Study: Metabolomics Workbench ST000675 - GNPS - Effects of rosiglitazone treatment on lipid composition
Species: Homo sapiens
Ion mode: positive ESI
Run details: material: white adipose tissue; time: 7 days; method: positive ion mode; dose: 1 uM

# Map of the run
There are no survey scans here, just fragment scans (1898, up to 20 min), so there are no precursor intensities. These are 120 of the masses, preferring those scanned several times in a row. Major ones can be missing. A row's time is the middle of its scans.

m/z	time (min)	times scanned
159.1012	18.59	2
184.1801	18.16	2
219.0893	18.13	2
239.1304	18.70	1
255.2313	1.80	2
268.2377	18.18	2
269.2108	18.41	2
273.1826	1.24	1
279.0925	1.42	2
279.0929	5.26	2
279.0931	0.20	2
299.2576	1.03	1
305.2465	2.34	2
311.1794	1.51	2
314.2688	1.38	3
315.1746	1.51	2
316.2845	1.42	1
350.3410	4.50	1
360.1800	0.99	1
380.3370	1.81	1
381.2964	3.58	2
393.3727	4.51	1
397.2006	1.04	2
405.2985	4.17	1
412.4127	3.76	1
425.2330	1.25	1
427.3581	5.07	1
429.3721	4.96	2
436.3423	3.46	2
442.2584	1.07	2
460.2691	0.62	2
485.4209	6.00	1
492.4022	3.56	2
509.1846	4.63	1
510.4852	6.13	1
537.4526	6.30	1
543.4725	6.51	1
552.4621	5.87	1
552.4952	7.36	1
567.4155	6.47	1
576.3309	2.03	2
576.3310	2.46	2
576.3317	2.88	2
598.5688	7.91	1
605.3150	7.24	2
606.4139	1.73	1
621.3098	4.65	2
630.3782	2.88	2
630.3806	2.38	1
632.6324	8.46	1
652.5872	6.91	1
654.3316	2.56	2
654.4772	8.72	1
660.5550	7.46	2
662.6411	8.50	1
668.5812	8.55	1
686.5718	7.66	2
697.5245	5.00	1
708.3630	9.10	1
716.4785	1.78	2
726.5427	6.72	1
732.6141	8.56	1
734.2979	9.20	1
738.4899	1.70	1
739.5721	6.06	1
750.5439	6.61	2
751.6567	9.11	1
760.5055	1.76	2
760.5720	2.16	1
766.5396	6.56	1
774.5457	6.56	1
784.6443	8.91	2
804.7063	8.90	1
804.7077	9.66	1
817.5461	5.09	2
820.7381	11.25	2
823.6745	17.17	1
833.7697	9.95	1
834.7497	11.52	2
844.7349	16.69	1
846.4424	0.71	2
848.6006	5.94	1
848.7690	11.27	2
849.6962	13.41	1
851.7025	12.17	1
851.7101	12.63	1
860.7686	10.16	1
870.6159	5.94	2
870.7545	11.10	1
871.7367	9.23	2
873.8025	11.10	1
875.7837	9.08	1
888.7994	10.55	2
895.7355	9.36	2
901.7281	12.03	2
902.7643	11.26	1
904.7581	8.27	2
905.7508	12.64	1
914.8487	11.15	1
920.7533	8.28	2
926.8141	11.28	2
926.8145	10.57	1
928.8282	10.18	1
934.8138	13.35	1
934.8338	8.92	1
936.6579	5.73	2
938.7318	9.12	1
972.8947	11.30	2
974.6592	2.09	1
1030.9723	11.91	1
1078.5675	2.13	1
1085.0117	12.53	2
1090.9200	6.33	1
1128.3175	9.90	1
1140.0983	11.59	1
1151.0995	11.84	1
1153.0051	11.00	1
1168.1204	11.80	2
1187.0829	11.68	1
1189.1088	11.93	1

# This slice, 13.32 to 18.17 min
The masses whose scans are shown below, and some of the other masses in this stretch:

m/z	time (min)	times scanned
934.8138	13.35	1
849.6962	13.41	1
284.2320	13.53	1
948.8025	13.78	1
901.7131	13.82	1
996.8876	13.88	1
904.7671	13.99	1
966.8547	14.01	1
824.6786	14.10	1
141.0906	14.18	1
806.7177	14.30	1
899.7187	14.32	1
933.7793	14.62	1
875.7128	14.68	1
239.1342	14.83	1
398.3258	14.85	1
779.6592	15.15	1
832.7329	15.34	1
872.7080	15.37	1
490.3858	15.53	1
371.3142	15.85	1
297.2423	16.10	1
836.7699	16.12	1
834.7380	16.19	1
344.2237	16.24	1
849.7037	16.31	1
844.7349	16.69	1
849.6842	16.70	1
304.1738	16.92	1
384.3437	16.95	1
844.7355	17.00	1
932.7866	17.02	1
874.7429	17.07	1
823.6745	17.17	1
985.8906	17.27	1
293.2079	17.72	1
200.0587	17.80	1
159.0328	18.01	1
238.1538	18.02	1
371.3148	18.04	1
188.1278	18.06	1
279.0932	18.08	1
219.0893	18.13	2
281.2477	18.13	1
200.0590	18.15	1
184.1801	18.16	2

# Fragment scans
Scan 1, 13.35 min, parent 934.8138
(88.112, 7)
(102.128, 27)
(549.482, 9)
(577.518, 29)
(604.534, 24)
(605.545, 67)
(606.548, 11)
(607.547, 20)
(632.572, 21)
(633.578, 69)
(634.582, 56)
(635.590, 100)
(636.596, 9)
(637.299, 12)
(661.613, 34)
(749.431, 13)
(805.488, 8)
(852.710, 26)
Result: Low-mass fragments fit 102.128 C6H16N+, 88.112 C5H14N+.

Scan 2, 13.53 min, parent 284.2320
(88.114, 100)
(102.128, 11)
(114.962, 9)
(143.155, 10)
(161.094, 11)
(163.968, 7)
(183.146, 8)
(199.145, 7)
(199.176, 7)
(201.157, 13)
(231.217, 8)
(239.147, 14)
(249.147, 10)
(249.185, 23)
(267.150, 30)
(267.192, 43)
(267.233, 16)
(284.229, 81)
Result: Low-mass fragments fit 143.155 C8H19N2+, 102.128 C6H16N+.

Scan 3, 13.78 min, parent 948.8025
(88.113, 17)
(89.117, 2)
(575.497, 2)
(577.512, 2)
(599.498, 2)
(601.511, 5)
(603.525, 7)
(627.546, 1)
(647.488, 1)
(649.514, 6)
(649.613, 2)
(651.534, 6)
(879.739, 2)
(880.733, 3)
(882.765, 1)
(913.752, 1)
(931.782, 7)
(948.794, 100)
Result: Precursor loses NH3 to 931.782. Low-mass fragments fit 88.113 C5H14N+.

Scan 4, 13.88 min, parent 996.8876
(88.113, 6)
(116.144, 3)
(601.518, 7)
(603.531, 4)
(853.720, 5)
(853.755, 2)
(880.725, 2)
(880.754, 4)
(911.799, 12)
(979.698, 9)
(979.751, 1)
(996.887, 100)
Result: Low-mass fragments fit 116.144 C7H18N+, 88.113 C5H14N+.

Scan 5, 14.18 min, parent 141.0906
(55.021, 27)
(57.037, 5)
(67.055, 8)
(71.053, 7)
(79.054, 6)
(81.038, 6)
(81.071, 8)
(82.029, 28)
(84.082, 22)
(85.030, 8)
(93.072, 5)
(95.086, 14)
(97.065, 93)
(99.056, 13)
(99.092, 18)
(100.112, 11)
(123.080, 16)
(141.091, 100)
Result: Precursor loses H2O to 123.080, CH2O2 to 95.086. Low-mass fragments fit 99.092 C5H11N2+, 99.056 C4H7N2O+, 97.065 C6H9O+, 95.086 C7H11+, 82.029 C4H4NO+, 79.054 C6H7+, 67.055 C5H7+.

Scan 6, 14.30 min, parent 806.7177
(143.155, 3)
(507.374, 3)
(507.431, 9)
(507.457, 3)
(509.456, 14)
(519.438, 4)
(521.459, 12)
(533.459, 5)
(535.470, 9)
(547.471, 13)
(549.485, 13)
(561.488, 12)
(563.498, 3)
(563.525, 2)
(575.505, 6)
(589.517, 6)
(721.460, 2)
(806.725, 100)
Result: Ion formula C50H96NO6+; adduct and structure open. Likely class: Glycerolipids.
Peak assignments:
507.431 = C31H57NO4+•
509.456 = C32H61O4+
519.438 = C33H59O4+
521.459 = C33H61O4+
533.459 = C34H61O4+
535.470 = C34H63O4+
547.471 = C35H63O4+
549.485 = C35H65O4+
561.488 = C36H65O4+
575.505 = C37H67O4+
589.517 = C38H69O4+
806.725 = C50H96NO6+ precursor

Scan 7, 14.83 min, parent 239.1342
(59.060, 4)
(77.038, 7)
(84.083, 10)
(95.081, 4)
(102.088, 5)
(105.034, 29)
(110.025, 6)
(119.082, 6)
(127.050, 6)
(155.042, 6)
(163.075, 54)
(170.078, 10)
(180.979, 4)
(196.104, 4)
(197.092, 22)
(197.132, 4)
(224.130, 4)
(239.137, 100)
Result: Low-mass fragments fit 59.060 C2H7N2+.

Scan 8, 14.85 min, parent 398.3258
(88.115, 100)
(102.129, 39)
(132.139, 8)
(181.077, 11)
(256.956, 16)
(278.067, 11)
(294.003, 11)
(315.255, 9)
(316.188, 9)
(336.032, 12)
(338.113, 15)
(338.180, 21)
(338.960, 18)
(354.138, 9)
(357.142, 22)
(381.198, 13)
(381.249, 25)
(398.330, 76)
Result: Low-mass fragments fit 132.139 C7H18NO+.

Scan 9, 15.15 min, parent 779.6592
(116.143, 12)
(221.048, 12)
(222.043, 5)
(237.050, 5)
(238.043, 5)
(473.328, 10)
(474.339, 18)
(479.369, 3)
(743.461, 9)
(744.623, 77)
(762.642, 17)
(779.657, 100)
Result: Precursor loses H2O + NH3 to 744.623. Low-mass fragments fit 116.143 C7H18N+.

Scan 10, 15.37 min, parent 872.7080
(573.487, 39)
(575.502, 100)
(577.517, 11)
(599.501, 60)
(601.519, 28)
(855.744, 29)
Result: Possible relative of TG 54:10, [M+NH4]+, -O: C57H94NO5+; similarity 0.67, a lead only.

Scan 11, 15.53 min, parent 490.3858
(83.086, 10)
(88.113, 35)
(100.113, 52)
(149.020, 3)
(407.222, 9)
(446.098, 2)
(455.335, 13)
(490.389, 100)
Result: Low-mass fragments fit 100.113 C6H14N+, 88.113 C5H14N+, 83.086 C6H11+.

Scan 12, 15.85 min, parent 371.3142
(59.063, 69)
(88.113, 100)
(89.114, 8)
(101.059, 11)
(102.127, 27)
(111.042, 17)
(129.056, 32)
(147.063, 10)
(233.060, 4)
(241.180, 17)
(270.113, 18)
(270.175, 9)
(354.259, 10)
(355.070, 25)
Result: Tentative composition C22H43O4+. This spectrum alone may not be enough to confirm it.

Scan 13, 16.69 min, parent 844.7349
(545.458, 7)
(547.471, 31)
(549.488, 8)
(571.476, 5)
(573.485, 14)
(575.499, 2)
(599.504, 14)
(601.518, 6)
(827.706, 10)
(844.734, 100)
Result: Ion formula C53H98NO6+; adduct and structure open.
Peak assignments:
545.458 = C35H61O4+
547.471 = C35H63O4+
549.488 = C35H65O4+
571.476 = C37H63O4+
573.485 = C37H65O4+
599.504 = C39H67O4+
601.518 = C39H69O4+
844.734 = C53H98NO6+ precursor

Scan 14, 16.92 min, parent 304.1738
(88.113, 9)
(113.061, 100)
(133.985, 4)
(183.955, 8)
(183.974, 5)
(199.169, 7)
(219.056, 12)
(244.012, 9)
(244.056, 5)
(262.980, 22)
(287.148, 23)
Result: Ion formula C14H26NO6+; adduct and structure open.

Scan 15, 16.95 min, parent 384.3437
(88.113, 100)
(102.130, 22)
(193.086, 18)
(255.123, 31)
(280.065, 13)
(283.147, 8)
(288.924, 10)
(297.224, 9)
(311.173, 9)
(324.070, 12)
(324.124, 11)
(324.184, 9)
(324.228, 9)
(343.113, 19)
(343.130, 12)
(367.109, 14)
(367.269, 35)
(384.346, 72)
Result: Low-mass fragments fit 88.113 C5H14N+.

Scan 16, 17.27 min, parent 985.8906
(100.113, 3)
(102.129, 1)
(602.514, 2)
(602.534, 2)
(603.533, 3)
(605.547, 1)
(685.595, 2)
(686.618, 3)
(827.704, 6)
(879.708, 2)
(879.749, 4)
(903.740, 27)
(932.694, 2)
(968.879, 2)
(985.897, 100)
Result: Low-mass fragments fit 102.129 C6H16N+, 100.113 C6H14N+.

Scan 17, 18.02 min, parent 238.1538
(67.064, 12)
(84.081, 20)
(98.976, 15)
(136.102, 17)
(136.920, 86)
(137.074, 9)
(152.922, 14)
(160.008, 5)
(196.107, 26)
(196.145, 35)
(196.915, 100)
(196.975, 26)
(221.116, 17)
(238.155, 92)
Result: Precursor loses C3H6 to 196.107. Low-mass fragments fit 84.081 C5H10N+. Often a marker: 84.081 (lysine or pipecolate immonium); isomers are possible.

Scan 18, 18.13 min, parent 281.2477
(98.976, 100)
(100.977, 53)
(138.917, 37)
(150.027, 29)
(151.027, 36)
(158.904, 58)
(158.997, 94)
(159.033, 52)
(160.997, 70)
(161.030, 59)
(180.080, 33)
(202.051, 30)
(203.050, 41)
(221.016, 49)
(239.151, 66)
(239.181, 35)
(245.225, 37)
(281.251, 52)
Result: Unknown.

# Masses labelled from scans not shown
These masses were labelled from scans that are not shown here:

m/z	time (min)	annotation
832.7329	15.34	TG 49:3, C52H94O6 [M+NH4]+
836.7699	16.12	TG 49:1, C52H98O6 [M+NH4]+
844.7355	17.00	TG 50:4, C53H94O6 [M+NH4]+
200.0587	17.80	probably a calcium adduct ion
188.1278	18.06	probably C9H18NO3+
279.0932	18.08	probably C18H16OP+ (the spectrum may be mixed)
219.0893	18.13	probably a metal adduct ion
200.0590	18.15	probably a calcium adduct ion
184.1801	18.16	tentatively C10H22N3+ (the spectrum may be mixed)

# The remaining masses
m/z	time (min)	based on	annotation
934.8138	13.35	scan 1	unlabelled
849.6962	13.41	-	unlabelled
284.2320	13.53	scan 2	unlabelled
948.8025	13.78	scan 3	unlabelled
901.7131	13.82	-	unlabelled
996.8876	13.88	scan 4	unlabelled
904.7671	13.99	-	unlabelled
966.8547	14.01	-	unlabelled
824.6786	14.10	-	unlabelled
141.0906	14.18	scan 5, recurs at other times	unlabelled (perhaps background, or a peak's tail)
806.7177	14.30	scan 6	C50H96NO6+
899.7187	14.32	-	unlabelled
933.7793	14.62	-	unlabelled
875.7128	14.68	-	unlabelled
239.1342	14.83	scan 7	unlabelled
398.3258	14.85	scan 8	unlabelled
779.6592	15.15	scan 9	unlabelled
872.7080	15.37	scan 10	unlabelled
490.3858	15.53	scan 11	unlabelled
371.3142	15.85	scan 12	tentatively C22H43O4+
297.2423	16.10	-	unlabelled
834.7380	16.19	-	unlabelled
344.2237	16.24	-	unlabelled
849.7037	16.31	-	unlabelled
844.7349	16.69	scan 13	C53H98NO6+
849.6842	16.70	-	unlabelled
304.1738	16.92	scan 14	probably C14H26NO6+
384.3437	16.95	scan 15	unlabelled
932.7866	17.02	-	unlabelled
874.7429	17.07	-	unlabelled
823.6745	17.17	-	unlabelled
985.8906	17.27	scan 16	unlabelled
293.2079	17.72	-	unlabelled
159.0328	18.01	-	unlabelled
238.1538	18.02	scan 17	unlabelled
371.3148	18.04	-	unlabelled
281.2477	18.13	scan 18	unlabelled